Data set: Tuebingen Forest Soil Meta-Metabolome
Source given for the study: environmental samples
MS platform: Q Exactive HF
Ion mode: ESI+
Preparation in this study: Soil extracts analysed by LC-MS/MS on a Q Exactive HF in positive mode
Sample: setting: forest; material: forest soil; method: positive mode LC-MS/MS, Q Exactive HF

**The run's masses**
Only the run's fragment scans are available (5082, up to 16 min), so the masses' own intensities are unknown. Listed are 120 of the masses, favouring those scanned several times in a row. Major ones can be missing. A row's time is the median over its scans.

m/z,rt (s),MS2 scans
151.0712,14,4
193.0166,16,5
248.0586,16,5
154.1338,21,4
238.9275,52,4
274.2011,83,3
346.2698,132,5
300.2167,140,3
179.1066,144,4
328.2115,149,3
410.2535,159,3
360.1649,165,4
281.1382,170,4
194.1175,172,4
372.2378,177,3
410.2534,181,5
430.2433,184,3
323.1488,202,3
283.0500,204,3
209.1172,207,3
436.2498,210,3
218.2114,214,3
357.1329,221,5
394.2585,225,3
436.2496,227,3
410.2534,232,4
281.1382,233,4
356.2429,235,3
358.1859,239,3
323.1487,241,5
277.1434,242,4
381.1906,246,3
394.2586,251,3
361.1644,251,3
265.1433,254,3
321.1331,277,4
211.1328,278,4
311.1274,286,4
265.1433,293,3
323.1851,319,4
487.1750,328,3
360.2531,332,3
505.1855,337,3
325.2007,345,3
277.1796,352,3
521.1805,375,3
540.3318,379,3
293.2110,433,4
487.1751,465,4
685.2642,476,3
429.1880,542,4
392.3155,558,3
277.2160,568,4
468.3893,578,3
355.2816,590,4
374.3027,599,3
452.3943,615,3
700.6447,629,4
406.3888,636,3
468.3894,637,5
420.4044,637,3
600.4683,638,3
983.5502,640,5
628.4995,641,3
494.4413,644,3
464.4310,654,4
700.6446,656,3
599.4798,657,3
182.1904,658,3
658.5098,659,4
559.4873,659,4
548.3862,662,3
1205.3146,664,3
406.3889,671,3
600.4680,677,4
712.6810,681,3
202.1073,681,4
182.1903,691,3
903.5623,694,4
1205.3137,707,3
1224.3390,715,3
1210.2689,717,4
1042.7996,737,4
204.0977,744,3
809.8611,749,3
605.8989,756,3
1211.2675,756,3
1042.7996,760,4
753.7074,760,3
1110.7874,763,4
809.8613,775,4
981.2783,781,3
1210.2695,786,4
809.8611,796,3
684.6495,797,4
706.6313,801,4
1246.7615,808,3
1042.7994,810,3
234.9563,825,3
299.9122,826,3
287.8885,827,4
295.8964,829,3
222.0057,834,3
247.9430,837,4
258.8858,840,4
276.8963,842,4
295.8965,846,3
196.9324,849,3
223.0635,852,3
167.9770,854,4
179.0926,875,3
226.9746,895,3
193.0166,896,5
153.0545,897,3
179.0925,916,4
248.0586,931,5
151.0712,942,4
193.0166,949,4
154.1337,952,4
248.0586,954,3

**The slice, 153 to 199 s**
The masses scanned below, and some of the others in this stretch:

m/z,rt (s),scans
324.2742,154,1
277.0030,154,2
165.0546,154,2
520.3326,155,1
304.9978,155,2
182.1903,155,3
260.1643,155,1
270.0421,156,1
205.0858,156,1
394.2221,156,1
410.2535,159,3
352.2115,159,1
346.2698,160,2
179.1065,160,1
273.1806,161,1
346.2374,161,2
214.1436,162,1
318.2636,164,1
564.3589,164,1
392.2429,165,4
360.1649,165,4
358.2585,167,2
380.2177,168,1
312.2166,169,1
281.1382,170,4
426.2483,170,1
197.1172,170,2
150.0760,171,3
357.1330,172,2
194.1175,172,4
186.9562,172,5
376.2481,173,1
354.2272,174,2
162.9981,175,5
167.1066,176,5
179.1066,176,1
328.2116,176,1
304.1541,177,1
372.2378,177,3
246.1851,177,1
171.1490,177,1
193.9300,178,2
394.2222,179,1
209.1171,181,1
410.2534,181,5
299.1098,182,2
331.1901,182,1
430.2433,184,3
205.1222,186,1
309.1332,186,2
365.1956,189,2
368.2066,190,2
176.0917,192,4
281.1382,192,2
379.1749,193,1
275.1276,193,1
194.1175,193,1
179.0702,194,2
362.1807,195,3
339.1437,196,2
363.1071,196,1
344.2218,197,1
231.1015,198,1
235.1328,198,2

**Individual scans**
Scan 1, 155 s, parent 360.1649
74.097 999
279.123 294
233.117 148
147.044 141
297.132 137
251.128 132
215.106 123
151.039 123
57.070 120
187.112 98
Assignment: Tentative composition C16H26NO8+. Confidence 0.86.

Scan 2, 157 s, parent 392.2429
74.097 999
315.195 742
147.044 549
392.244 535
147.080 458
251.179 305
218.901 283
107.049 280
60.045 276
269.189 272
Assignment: Composition C22H34NO5+; not identified further. Confidence 1.00. Likely class: Prenol lipids.

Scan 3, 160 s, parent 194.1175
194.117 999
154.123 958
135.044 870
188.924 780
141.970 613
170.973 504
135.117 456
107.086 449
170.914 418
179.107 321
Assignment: Composition C11H16NO2+; not identified further. Confidence 0.97.

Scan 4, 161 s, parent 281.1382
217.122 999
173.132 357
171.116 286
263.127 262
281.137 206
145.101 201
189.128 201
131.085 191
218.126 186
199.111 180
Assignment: Ion C15H21O5+, likely [M+H]+ of C15H20O5; structure open. Confidence 0.94.

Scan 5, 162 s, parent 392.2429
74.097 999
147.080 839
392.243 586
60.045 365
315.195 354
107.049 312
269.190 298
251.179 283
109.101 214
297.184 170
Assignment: Composition C22H34NO5+; not identified further. Confidence 1.00. Likely class: Prenol lipids.

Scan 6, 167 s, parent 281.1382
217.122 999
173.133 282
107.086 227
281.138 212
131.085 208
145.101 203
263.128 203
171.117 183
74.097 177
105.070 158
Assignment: Ion C15H21O5+, likely [M+H]+ of C15H20O5; structure open. Confidence 0.94.

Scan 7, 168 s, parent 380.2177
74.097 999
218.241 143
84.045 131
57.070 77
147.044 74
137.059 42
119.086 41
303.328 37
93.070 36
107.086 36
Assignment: Low-mass fragments fit 84.045 C4H6NO+, 74.097 C4H12N+, 57.070 C4H9+. Tentative formulas, best first: C19H30N3O5+ 0.60. Top candidate: [M+H]+ of C19H29N3O5. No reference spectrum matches.

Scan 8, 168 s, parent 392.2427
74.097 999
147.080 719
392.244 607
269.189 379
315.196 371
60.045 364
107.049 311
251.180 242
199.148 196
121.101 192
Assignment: Composition C22H34NO5+; not identified further. Confidence 1.00.

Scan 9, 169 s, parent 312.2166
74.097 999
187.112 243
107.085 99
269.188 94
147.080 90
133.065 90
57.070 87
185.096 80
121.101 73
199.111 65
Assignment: Composition C17H30NO4+; not identified further. Confidence 0.99.

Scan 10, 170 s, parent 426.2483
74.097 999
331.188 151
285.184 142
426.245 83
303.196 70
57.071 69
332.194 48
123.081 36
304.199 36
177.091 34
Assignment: Composition C22H36NO7+; not identified further. Another ion of the same compound would help confirm this. Confidence 0.91.

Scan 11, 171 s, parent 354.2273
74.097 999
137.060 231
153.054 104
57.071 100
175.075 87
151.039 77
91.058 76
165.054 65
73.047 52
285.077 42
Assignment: Composition C19H32NO5+; not identified further. Confidence 0.99.

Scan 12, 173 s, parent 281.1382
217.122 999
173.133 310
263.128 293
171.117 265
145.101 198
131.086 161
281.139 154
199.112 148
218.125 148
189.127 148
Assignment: Ion C15H21O5+, likely [M+H]+ of C15H20O5; structure open. Confidence 0.95.

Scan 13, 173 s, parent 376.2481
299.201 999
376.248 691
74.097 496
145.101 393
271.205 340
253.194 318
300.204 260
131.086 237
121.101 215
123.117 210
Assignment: Composition C22H34NO4+; not identified further. Confidence 1.00.

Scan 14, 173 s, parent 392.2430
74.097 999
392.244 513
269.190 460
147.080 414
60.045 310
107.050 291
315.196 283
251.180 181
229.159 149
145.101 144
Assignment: Composition C22H34NO5+; not identified further. Confidence 1.00.

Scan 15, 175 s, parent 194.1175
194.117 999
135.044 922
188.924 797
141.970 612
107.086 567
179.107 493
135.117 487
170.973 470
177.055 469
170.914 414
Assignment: Composition C11H16NO2+; not identified further. Confidence 0.97.

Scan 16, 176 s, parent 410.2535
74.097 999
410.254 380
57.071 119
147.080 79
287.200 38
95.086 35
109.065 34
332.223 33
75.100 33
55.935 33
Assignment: Composition C22H36NO6+; not identified further. Confidence 0.99.

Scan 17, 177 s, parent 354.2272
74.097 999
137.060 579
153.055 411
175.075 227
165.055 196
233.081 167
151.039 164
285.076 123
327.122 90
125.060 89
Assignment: Composition C19H32NO5+; not identified further. Confidence 0.99.

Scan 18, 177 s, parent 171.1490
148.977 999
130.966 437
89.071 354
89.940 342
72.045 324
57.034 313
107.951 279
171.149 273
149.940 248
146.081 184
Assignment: Tentative composition C9H19N2O+. Some main peaks are unassigned, so the spectrum may be mixed.

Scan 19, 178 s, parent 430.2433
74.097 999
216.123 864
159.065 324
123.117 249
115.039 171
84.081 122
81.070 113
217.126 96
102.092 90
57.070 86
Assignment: [M+H]+ of C21H35NO8; a weak lead is COC(=O)CCC(=O)OCCN1C(C)(C)CC(OC(=O)CCC(=O)OC)CC1(C)C or something close to it. Confidence 0.51.

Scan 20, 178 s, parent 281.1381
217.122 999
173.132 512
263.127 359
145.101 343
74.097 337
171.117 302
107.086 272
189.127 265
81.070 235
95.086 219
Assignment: Ion C15H21O5+, likely [M+H]+ of C15H20O5; structure open. Confidence 0.93.

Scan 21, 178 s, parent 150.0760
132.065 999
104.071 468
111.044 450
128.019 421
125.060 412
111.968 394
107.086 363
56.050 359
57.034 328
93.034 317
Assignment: Neutral losses: H2O to 132.065, CH2O2 to 104.071. Ion C5H12NO4+, likely [M+H]+ of C5H11NO4; structure open. Some main peaks are unassigned, so the spectrum may be mixed.

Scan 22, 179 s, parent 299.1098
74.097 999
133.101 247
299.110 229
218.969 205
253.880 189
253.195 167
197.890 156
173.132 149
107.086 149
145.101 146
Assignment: Composition C12H20NaO7+; not identified further. A better scan would help confirm this. Some main peaks are unassigned, so the spectrum may be mixed.

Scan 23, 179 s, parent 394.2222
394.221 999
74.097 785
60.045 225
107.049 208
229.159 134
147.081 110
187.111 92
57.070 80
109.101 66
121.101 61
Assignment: Tentative composition C21H32NO6+. Confidence 0.77.

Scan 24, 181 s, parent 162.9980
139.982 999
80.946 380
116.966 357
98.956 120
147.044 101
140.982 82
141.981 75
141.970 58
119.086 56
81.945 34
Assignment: Likely inorganic or metal-containing ion. Confidence 0.80.

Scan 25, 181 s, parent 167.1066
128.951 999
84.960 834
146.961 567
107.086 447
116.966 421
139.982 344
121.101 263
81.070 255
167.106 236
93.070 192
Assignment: Neutral losses: C2H4O2 to 107.086. Ion C10H15O2+, likely [M+H]+ of C10H14O2; structure open. Some main peaks are unassigned, so the spectrum may be mixed.

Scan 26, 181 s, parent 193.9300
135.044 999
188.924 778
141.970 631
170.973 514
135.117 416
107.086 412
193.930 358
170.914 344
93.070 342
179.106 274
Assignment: Formula: undetermined. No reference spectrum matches.

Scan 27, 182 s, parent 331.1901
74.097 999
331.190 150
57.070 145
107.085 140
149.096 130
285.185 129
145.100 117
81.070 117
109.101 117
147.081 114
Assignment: Neutral losses: CH2O2 to 285.185. Composition C20H27O4+; not identified further. Confidence 0.96.

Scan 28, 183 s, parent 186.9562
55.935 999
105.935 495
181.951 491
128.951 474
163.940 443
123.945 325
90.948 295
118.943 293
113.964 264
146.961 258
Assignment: Likely inorganic or metal-containing ion. Confidence 0.80.

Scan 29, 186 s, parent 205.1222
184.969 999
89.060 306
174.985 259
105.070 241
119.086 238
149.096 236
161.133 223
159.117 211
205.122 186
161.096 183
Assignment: Neutral losses: CO2 to 161.133. Composition C13H17O2+; not identified further. Confidence 0.98.

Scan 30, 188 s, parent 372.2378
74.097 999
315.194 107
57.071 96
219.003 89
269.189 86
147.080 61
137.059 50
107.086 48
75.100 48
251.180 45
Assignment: Tentative composition C19H34NO6+. A better scan would help confirm this. Confidence 0.71.

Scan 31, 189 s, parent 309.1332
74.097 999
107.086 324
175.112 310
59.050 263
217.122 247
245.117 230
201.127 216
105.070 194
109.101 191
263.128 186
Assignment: Neutral losses: CH2O2 to 263.128, CH2O2 + H2O to 245.117. Ion C16H21O6+, likely [M+H]+ of C16H20O6; structure open. Confidence 0.90.

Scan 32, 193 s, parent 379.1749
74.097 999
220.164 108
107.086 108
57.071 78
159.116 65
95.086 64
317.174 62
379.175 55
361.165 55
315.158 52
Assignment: Ion C20H27O7+, likely [M+H]+ of C20H26O7; structure open. Some main peaks are unassigned, so the spectrum may be mixed.

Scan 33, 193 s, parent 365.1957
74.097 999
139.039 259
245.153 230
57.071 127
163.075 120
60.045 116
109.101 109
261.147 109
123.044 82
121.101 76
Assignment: Ion C20H29O6+, likely [M+H]+ of C20H28O6; structure open. Some main peaks are unassigned, so the spectrum may be mixed.

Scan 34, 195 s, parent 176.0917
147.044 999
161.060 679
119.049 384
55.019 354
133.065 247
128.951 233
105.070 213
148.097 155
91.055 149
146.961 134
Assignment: Neutral losses: CO to 148.097. Tentative composition C7H14NO4+. Some main peaks are unassigned, so the spectrum may be mixed.

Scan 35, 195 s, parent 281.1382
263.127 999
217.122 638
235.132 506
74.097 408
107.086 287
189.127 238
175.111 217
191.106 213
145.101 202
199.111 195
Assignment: Ion C15H21O5+, likely [M+H]+ of C15H20O5; structure open. Confidence 0.97.

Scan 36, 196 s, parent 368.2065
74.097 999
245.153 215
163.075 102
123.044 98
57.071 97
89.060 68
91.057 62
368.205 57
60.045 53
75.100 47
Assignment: Composition C19H30NO6+; not identified further. Confidence 0.94.

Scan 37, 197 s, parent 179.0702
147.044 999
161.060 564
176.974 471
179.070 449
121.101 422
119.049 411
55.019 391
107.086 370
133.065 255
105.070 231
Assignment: Neutral losses: H2O to 161.060, CH4O to 147.044, CH2O2 to 133.065, C2H4O2 to 119.049. Likely Coniferyl aldehyde, COc1cc(C=CC=O)ccc1O (C10H10O3, [M+H]+). Confidence 0.72.
Candidates for C10H10O3 [M+H]+, with the chance of each:
  Coniferyl aldehyde, COc1cc(C=CC=O)ccc1O, p=0.72
  3-(3-hydroxy-4-methoxyphenyl)prop-2-enal, COc1ccc(C=CC=O)cc1O, p=0.06
  other, p=0.22

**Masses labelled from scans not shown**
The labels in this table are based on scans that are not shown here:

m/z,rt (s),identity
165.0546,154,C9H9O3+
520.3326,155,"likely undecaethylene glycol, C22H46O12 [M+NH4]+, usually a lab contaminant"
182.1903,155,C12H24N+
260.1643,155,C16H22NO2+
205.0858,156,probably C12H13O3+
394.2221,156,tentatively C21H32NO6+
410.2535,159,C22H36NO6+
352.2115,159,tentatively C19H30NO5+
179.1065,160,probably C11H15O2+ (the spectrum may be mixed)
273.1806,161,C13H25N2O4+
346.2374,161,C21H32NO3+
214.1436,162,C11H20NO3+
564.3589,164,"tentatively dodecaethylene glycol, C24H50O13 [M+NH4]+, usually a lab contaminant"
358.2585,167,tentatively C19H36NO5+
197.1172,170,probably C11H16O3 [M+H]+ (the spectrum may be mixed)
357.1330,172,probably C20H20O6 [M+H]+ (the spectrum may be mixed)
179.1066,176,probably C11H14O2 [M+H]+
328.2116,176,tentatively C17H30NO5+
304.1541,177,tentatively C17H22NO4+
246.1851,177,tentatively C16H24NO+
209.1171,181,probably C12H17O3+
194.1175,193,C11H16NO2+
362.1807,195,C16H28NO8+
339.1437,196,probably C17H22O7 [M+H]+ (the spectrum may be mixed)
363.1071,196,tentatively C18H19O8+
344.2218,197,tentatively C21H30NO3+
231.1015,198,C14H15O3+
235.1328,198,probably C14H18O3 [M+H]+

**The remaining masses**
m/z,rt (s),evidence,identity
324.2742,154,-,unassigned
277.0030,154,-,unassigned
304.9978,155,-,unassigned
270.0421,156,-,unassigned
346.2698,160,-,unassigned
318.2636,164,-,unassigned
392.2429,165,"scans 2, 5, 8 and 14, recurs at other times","C22H34NO5+ (perhaps background, or a peak's tail)"
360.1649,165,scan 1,tentatively C16H26NO8+
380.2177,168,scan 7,unassigned
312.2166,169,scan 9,C17H30NO4+
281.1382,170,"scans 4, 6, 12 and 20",probably C15H20O5 [M+H]+
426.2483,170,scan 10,probably C22H36NO7+
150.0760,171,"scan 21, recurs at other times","probably C5H11NO4 [M+H]+ (the spectrum may be mixed) (perhaps background, or a peak's tail)"
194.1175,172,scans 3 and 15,C11H16NO2+
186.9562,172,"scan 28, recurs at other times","probably an inorganic or metal-containing ion (perhaps background, or a peak's tail)"
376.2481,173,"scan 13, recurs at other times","C22H34NO4+ (perhaps background, or a peak's tail)"
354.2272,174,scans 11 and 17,C19H32NO5+
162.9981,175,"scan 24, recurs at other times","probably an inorganic or metal-containing ion (perhaps background, or a peak's tail)"
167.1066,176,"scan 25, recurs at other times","probably C10H14O2 [M+H]+ (the spectrum may be mixed) (perhaps background, or a peak's tail)"
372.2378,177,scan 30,tentatively C19H34NO6+
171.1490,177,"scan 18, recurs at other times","tentatively C9H19N2O+ (the spectrum may be mixed) (perhaps background, or a peak's tail)"
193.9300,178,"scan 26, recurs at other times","unassigned (perhaps background, or a peak's tail)"
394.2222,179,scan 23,tentatively C21H32NO6+
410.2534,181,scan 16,C22H36NO6+
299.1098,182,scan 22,probably C12H20NaO7+ (the spectrum may be mixed)
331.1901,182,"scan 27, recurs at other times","C20H27O4+ (perhaps background, or a peak's tail)"
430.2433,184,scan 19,"tentatively COC(=O)CCC(=O)OCCN1C(C)(C)CC(OC(=O)CCC(=O)OC)CC1(C)C or an isomer, C21H35NO8 [M+H]+, usually a lab contaminant"
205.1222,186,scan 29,"C13H17O2+, in a PEG-type series, so probably a contaminant"
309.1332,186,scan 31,probably C16H20O6 [M+H]+
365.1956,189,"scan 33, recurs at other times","probably C20H28O6 [M+H]+ (the spectrum may be mixed) (perhaps background, or a peak's tail)"
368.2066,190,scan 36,C19H30NO6+
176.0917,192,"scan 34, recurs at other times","tentatively C7H14NO4+ (the spectrum may be mixed) (perhaps background, or a peak's tail)"
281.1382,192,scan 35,probably C15H20O5 [M+H]+
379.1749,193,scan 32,probably C20H26O7 [M+H]+ (the spectrum may be mixed)
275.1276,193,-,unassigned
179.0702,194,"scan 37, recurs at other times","likely Coniferyl aldehyde, C10H10O3 [M+H]+ (perhaps background, or a peak's tail)"